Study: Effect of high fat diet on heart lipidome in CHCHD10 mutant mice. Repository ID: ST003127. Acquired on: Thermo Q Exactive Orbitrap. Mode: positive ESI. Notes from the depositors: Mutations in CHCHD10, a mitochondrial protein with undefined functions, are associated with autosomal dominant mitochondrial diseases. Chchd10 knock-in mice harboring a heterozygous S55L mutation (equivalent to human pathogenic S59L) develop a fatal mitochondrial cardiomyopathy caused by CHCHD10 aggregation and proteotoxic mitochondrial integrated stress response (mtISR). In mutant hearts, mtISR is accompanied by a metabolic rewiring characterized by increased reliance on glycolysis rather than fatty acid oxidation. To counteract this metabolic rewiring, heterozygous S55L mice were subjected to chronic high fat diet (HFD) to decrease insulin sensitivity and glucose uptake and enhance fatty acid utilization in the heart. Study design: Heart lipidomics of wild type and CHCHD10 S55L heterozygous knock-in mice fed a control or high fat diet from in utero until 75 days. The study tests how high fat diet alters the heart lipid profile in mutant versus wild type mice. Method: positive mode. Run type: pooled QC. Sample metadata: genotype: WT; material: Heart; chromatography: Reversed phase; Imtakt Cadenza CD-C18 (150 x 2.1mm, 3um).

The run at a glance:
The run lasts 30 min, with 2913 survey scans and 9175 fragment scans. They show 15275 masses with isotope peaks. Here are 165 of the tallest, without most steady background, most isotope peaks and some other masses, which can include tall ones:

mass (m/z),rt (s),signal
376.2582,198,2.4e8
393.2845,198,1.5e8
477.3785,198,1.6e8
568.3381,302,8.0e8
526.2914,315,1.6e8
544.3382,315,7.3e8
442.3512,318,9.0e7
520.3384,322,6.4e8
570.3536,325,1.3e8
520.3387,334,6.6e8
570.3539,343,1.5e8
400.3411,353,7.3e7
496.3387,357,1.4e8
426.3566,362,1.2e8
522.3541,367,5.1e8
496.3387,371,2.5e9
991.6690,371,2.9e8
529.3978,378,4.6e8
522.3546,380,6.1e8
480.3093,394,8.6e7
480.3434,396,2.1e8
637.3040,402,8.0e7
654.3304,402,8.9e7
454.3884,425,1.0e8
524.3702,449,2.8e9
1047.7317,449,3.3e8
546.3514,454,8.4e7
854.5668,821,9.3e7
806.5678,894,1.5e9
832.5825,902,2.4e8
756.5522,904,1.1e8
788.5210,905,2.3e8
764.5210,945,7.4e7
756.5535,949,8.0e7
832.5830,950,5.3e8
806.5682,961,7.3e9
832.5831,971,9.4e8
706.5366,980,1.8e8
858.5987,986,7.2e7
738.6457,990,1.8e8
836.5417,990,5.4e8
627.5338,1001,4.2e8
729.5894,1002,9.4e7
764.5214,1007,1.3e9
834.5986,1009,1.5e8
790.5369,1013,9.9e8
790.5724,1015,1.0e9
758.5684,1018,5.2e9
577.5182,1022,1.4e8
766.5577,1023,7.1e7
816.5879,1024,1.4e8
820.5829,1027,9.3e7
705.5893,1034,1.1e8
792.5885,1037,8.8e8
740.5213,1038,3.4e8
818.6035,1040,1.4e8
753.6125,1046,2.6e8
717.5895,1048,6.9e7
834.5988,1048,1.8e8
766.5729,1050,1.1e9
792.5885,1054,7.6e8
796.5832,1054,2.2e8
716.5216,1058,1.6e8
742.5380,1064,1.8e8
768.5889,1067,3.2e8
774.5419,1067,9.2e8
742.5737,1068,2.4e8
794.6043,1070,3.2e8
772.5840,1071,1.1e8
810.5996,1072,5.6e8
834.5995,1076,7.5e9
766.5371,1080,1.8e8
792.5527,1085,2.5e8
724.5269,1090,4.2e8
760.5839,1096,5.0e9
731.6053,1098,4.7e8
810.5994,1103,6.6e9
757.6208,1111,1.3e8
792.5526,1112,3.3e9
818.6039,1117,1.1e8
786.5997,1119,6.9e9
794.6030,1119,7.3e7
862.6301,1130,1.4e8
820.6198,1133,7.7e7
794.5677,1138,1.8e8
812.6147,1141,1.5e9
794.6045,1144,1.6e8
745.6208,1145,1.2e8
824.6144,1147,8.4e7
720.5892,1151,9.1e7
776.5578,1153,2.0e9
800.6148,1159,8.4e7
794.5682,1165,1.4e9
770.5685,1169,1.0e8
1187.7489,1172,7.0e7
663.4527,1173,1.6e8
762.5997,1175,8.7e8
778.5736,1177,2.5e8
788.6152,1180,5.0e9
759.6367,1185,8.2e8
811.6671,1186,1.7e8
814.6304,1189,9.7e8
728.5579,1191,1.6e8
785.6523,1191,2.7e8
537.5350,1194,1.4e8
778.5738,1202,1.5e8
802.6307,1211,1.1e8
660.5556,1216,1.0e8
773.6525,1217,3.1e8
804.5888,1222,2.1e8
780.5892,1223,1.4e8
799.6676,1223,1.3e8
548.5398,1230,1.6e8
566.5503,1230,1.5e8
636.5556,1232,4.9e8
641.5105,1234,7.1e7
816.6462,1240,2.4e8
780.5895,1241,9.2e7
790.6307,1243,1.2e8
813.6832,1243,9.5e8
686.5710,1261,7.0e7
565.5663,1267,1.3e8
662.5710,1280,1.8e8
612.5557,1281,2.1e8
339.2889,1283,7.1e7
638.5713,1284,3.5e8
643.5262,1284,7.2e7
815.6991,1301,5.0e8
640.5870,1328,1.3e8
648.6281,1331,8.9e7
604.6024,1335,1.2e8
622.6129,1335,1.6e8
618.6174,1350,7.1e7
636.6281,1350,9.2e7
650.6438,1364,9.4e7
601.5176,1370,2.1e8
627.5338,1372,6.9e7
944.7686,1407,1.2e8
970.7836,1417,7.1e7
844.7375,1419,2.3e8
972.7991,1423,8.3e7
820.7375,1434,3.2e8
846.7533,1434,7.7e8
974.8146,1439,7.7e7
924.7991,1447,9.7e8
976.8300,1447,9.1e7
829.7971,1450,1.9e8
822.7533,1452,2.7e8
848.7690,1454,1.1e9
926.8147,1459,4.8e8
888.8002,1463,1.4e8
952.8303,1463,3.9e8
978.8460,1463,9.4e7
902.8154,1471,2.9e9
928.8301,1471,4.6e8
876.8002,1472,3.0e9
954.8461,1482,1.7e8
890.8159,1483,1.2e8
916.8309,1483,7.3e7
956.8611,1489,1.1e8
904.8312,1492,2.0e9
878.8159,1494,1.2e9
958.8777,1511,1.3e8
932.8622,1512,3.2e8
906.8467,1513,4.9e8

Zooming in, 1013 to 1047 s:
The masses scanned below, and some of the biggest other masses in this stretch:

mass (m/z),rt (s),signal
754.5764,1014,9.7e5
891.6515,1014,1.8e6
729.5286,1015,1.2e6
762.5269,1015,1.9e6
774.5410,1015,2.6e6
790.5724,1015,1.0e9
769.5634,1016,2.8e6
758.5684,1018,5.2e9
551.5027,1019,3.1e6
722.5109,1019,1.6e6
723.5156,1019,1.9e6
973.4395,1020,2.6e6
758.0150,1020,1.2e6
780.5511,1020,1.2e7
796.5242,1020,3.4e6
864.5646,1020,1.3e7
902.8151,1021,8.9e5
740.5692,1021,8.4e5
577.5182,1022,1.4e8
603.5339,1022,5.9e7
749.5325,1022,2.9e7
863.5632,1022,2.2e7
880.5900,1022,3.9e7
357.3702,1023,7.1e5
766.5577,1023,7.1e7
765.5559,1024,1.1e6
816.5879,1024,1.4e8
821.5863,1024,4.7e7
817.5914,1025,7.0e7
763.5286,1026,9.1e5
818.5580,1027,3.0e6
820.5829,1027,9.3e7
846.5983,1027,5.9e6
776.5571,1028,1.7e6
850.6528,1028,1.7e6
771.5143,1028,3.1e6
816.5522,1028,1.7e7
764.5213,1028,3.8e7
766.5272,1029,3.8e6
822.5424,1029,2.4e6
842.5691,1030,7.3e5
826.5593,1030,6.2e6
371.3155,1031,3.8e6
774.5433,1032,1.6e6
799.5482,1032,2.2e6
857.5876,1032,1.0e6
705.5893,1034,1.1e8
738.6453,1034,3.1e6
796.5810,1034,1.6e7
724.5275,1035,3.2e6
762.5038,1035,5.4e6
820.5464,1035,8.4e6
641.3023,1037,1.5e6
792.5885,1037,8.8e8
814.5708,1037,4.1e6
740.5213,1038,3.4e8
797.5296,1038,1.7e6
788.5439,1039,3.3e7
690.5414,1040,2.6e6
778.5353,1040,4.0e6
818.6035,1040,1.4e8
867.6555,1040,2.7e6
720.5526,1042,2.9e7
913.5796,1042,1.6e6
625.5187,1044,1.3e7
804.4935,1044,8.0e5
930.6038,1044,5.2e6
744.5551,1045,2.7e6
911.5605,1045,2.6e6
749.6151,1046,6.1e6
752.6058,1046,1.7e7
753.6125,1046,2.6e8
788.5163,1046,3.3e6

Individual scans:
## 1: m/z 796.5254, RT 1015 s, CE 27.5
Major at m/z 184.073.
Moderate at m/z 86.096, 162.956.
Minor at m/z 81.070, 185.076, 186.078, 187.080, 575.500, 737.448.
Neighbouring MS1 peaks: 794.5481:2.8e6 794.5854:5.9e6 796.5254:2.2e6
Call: Likely the lipid PC 34:2 (C42H80NO8P, [M+K]+). This ion alone may not settle the call. (p = 0.83)

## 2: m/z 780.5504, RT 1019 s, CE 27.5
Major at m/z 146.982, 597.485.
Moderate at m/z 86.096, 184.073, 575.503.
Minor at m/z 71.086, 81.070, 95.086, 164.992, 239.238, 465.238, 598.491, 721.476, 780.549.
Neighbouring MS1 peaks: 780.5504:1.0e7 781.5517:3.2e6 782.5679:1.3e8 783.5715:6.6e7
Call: Peaks explained: 146.982 C2H5NaO4P+, 86.096 C5H12N+. C42H80NNaO8P+; most likely C42H80NO8P as [M+Na]+. No structure assigned. (p = 0.98) Likely class: Glycerophospholipids.

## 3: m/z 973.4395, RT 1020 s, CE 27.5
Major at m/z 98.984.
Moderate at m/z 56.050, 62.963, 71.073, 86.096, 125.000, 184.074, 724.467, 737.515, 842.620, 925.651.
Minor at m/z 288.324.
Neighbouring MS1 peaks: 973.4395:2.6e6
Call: Low-mass fragments fit 86.096 C5H12N+, 56.050 C3H6N+. No formula scored well. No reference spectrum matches.

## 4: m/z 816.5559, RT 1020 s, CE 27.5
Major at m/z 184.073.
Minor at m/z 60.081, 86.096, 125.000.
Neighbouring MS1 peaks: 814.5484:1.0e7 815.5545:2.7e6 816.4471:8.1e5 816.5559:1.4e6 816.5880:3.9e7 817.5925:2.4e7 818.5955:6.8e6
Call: Best ion formula, uncertain: C47H79NO8P+.

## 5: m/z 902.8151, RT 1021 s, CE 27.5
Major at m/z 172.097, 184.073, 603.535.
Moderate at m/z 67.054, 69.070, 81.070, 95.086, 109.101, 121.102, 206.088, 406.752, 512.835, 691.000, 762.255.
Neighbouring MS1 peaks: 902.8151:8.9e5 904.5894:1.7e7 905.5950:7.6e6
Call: Level 4: C57H108NO6+.

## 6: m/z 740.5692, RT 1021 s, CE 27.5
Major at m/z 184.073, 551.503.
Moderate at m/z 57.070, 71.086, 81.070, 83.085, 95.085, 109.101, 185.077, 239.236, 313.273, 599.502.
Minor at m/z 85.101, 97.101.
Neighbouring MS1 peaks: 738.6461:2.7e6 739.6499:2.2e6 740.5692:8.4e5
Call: Low-mass fragments fit 109.101 C8H13+, 95.085 C7H11+, 81.070 C6H9+, 71.086 C5H11+, 57.070 C4H9+. No formula scored well. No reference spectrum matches.

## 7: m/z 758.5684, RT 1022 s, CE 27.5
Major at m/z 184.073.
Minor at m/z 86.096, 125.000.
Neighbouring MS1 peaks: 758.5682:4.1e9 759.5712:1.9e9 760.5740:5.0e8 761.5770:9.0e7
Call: Comes out with scan 1, and together they fit one molecule, C42H80NO8P, as [M+K]+ there and [M+H]+ here. [M+H]+ of PC 34:2, C42H80NO8P. (p = 0.99)

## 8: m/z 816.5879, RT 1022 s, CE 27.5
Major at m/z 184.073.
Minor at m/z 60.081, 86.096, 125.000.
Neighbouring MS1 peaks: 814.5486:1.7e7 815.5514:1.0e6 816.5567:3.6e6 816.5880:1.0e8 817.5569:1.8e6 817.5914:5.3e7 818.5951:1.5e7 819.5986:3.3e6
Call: C48H83NO7P+; most likely C48H82NO7P as [M+H]+. No structure assigned. (p = 0.94) Likely class: Glycerophospholipids.

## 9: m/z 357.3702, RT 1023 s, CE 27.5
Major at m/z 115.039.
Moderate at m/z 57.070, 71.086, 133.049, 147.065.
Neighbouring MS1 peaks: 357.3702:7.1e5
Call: Low-mass fragments fit 115.039 C5H7O3+, 71.086 C5H11+, 57.070 C4H9+. No formula scored well. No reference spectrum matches.

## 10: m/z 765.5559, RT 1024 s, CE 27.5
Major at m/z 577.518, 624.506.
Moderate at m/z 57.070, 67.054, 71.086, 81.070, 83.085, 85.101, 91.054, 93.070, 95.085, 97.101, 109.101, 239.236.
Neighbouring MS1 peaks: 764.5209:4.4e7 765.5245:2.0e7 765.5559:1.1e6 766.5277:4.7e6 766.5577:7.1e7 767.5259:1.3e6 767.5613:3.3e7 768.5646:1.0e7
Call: Low-mass fragments fit 109.101 C8H13+, 95.085 C7H11+, 81.070 C6H9+, 71.086 C5H11+, 57.070 C4H9+. No formula scored well. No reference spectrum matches. The spectrum may be mixed.

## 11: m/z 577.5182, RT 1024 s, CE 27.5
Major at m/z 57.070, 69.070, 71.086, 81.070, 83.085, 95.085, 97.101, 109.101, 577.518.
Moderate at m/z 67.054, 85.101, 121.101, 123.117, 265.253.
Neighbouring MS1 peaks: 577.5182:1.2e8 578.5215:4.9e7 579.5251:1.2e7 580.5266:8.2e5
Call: Fragments: 95.085 C7H11+, 83.085 C6H11+, 81.070 C6H9+, 57.070 C4H9+. The ion is C37H69O4+. (p = 1.00)

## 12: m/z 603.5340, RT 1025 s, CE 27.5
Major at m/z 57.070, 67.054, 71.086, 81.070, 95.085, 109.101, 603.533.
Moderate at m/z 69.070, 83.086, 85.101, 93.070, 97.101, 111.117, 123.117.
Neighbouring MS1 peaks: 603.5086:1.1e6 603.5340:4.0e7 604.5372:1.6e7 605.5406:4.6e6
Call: Fragment formulas: 109.101 C8H13+, 95.085 C7H11+, 81.070 C6H9+, 71.086 C5H11+, 67.054 C5H7+, 57.070 C4H9+. The ion is C39H71O4+. (p = 0.99) Likely class: Glycerolipids.

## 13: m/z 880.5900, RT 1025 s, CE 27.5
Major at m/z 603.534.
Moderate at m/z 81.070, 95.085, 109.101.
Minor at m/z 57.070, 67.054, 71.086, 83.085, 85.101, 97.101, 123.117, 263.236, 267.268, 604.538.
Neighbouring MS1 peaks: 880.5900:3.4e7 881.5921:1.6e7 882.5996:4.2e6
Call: Lipid: PI 36:2 (C45H83O13P, [M+NH4]+). Sum composition; the individual chains are not resolved.

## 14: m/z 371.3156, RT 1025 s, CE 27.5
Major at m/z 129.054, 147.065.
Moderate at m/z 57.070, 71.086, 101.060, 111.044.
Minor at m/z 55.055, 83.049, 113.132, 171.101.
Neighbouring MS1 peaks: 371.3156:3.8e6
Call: Level 2: Di(2-ethylhexyl) adipate | C22H42O4 | [M+H]+ | C(=O)(CCCCC(=O)OCC(CC)CCCC)OCC(CC)CCCC A positional isomer or stereoisomer could give the same spectrum.

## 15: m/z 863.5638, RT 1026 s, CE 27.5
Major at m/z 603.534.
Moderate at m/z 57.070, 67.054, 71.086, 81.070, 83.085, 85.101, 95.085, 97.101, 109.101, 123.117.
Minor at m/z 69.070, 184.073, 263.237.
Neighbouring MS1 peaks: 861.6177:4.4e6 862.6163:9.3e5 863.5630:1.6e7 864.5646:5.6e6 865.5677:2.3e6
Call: Appears at about the same time as scan 13, and together they fit one molecule, C45H83O13P, as [M+NH4]+ there and [M+H]+ here. The ion is then C45H84O13P+.

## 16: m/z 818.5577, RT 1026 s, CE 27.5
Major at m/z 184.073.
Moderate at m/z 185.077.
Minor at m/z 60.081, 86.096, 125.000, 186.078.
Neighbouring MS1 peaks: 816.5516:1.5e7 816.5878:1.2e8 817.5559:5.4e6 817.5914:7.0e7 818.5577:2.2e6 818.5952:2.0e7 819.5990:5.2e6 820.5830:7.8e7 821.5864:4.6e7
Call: Best ion formula, uncertain: C47H79NO8P+. The spectrum may be mixed.

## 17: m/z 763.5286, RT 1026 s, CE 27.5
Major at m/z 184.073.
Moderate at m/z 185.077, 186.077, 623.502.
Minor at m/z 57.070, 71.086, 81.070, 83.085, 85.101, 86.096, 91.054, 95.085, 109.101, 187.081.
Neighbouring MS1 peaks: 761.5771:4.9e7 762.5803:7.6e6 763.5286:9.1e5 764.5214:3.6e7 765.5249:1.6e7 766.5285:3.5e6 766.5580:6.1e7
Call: Low-mass fragments fit 109.101 C8H13+, 95.085 C7H11+, 81.070 C6H9+, 71.086 C5H11+, 57.070 C4H9+. No formula scored well. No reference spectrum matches.

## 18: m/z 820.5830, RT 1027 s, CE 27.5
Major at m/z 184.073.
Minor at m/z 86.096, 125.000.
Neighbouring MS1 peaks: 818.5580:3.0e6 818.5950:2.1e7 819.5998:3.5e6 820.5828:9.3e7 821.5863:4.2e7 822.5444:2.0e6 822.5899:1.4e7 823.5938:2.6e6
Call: C47H83NO8P+; most likely C47H82NO8P as [M+H]+. No structure assigned. (p = 0.96)

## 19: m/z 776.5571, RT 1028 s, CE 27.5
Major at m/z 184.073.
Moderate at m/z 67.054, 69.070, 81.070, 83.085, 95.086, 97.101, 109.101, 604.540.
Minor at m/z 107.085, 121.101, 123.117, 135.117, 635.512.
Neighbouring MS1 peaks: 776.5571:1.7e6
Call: Fragments: 95.086 C7H11+, 83.085 C6H11+, 81.070 C6H9+, 69.070 C5H9+. Best ion formula, uncertain: C45H79NO7P+. (p = 0.58)

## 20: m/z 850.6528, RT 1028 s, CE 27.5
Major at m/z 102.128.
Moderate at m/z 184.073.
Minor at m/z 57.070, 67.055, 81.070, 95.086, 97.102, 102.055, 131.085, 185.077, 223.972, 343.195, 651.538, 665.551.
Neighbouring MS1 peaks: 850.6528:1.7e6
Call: Low-mass fragments fit 102.128 C6H16N+, 95.086 C7H11+. No formula scored well. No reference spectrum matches.

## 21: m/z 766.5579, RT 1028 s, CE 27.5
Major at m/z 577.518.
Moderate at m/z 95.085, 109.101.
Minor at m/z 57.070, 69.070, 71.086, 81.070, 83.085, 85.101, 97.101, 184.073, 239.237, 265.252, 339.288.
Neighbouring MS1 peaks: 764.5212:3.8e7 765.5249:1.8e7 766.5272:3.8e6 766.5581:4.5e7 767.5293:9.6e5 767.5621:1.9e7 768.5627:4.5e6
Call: Assigned product ions: 577.518 C37H69O4+, 109.101 C8H13+, 95.085 C7H11+, 81.070 C6H9+. [M+NH4]+ of PG 34:1, C40H77O10P (rule-based lipid annotation). Only the total of carbons and double bonds is known.

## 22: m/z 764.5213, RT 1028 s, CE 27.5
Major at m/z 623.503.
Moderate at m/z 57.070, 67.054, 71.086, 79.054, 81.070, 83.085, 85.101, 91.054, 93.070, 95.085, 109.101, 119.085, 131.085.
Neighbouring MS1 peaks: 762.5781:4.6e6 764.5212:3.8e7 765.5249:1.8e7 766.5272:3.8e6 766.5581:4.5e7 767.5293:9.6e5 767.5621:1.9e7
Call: Fragments are those of a phosphatidylethanolamine. Mass fits PE 38:6, C43H74NO8P, as [M+H]+. Sum composition; the individual chains are not resolved.

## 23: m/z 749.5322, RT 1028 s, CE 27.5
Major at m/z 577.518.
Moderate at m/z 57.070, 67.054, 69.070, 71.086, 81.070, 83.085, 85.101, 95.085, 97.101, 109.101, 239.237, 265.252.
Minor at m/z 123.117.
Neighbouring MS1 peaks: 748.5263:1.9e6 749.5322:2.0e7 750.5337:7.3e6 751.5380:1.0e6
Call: Elutes with scan 21, and together they fit one molecule, C40H77O10P, as [M+NH4]+ there and [M+H]+ here. The ion is then C40H78O10P+.

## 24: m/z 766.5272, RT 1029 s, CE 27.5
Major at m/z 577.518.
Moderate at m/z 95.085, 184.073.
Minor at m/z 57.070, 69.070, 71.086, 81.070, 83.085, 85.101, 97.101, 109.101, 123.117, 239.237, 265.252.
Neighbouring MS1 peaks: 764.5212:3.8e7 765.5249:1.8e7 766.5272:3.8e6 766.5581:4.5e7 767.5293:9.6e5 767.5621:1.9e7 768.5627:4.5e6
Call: Likely the lipid PE 38:6 (C43H74NO8P, [M+H]+). What was isolated is the M+2 isotope of that ion. (p = 0.72) The spectrum may be mixed.

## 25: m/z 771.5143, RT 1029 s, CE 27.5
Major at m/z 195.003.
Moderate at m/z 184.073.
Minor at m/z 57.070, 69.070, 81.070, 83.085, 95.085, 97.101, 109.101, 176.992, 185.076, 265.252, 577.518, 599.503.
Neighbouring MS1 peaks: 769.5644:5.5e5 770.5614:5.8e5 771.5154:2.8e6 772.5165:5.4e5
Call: Best ion formula, uncertain: C40H77NaO10P+.

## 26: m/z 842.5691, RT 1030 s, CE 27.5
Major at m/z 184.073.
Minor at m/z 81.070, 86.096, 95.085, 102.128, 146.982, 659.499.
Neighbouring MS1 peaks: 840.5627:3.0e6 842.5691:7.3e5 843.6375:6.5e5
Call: Best ion formula, uncertain: C47H82NNaO8P+. (p = 0.82) Likely class: Glycerophospholipids.

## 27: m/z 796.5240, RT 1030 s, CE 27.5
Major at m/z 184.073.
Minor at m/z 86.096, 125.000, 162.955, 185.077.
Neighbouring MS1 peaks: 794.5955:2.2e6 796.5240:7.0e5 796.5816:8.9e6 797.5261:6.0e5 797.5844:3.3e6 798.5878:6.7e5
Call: Likely the lipid PC 34:2 (C42H80NO8P, [M+K]+). This ion alone may not settle the call. (p = 0.87) The spectrum may be mixed.

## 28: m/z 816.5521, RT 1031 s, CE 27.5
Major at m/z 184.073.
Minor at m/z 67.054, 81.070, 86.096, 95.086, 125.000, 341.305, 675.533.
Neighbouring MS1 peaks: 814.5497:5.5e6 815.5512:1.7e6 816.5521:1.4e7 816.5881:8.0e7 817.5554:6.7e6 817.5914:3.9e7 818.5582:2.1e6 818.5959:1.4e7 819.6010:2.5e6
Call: Best ion formula, uncertain: C47H79NO8P+. The spectrum may be mixed.

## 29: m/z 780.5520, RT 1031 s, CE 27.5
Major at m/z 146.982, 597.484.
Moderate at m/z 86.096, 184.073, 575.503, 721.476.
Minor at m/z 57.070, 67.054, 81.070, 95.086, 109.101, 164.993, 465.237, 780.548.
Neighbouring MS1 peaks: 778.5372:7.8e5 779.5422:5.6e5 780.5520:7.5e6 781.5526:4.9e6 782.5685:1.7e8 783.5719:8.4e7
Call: C42H80NNaO8P+; most likely C42H80NO8P as [M+Na]+. No structure assigned. (p = 0.99)

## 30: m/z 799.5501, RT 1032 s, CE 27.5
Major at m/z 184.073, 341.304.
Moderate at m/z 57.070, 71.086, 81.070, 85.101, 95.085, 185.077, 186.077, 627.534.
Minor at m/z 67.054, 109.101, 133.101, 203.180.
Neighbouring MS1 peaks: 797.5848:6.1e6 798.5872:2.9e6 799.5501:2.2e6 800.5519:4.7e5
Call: Low-mass fragments fit 95.085 C7H11+, 85.101 C6H13+, 81.070 C6H9+, 71.086 C5H11+, 57.070 C4H9+. No formula scored well. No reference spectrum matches.

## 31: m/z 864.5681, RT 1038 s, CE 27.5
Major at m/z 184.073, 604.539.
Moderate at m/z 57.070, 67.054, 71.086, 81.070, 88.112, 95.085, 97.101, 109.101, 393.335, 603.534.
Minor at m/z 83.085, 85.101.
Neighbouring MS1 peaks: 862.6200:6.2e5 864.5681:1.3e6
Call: Low-mass fragments fit 109.101 C8H13+, 97.101 C7H13+, 95.085 C7H11+, 81.070 C6H9+, 57.070 C4H9+. No formula scored well. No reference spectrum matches.

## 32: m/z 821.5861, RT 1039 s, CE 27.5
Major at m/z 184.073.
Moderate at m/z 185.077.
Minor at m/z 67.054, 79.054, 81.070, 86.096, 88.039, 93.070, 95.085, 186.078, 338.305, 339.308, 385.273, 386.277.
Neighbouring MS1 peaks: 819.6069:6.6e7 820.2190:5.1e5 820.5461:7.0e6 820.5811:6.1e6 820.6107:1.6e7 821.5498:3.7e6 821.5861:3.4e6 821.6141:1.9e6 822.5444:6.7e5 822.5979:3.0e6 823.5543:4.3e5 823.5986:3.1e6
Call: Best ion formula, uncertain: C47H83NO8P+. The spectrum may be mixed.

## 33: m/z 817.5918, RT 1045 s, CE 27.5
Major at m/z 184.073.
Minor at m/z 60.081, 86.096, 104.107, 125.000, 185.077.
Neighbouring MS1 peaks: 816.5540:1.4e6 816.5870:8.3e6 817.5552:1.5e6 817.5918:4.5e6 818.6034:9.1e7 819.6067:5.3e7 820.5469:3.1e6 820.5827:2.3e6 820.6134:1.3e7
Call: Likely the lipid PC O-40:8 (C48H82NO7P, [M+H]+). What was isolated is the M+1 isotope of that ion. (p = 0.87)

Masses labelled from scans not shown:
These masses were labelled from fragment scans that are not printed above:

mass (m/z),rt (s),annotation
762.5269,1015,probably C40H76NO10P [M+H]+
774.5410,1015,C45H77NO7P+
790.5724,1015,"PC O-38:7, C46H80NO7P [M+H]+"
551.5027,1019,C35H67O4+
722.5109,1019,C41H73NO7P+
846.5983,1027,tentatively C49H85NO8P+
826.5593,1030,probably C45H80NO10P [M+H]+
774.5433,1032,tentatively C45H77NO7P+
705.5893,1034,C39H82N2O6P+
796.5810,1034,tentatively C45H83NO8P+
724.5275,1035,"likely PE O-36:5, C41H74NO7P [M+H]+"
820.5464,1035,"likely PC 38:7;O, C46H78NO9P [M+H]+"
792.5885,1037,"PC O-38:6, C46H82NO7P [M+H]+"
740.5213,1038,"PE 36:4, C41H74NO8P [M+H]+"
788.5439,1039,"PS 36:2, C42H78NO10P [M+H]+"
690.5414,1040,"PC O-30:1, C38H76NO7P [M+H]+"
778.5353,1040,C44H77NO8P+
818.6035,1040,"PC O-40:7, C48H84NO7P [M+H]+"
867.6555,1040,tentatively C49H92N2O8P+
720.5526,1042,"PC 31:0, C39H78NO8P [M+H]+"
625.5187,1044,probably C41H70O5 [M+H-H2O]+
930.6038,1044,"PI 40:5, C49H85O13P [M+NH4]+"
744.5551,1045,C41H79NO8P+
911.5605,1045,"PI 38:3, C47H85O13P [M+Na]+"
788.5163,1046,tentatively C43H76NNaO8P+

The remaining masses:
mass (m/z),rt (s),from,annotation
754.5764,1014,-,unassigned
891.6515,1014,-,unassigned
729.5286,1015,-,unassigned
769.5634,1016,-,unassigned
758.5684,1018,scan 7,"PC 34:2, C42H80NO8P [M+H]+"
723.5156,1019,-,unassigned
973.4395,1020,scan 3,unassigned
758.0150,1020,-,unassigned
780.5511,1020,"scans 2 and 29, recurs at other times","probably C42H80NO8P [M+Na]+ (perhaps background, or a peak's tail)"
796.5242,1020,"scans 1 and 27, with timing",probably [M+K]+ of the molecule that gives 758.5684 (PC 34:2)
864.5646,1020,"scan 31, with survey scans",probably an isotope peak of 863.5632
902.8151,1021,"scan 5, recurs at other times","C57H108NO6+ (perhaps background, or a peak's tail)"
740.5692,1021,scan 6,unassigned
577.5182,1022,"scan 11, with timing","C37H69O4+, probably an in-source fragment of the molecule that gives 766.5577 (PG 34:1 or its isomer BMP)"
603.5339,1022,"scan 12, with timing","C39H71O4+, probably an in-source fragment of the molecule that gives 880.5900 (PI 36:2)"
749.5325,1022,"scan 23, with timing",probably [M+H]+ of the molecule that gives 766.5577 (PG 34:1 or its isomer BMP)
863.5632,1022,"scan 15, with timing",probably [M+H]+ of the molecule that gives 880.5900 (PI 36:2)
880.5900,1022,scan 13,"PI 36:2, C45H83O13P [M+NH4]+"
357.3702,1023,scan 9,unassigned
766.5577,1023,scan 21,"PG 34:1 or its isomer BMP, C40H77O10P [M+NH4]+"
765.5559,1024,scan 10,unassigned
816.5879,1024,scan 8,probably C48H82NO7P [M+H]+
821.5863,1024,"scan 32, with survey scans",probably an isotope peak of 820.5829
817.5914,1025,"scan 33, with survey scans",probably an isotope peak of 816.5879
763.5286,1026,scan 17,unassigned
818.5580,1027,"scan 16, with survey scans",probably an isotope peak of 816.5522
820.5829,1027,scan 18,probably C47H82NO8P [M+H]+
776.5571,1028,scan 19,tentatively C45H79NO7P+
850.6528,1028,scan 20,unassigned
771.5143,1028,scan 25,tentatively C40H77NaO10P+
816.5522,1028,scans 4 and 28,tentatively C47H79NO8P+
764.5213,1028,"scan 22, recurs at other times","PE 38:6, C43H74NO8P [M+H]+ (perhaps background, or a peak's tail)"
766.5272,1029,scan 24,perhaps an isotope peak of C43H75NO8P+
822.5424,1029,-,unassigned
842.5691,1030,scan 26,tentatively C47H82NNaO8P+
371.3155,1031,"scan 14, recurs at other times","putatively Di(2-ethylhexyl) adipate, C22H42O4 [M+H]+, usually a lab contaminant (perhaps background, or a peak's tail)"
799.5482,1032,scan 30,unassigned
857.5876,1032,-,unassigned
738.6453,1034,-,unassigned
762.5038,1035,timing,probably [M+Na]+ of the molecule that gives 740.5213 (PE 36:4)
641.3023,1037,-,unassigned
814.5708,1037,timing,probably [M+Na]+ of the molecule that gives 792.5885 (PC O-38:6)
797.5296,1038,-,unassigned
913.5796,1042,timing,probably [M+H]+ of the molecule that gives 930.6038 (PI 40:5)
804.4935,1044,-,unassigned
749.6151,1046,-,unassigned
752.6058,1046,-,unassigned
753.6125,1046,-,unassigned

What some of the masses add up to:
- At 1018 s, 2 masses probably come from one molecule, PC 34:2 (C42H80NO8P): 758.5684 [M+H]+ and 796.5242 [M+K]+.
- At 1022 s, 3 masses probably come from one molecule, PI 36:2 (C45H83O13P): 880.5900 [M+NH4]+, 863.5632 [M+H]+ and 603.5339 fragment.
- At 1023 s, 3 masses probably come from one molecule, PG 34:1 or its isomer BMP (C40H77O10P): 766.5577 [M+NH4]+, 749.5325 [M+H]+ and 577.5182 fragment.
- At 1037 s, 2 masses probably come from one molecule, PC O-38:6 (C46H82NO7P): 792.5885 [M+H]+ and 814.5708 [M+Na]+.
- At 1038 s, 2 masses probably come from one molecule, PE 36:4 (C41H74NO8P): 740.5213 [M+H]+ and 762.5038 [M+Na]+.
- At 1044 s, 2 masses probably come from one molecule, PI 40:5 (C49H85O13P): 930.6038 [M+NH4]+ and 913.5796 [M+H]+.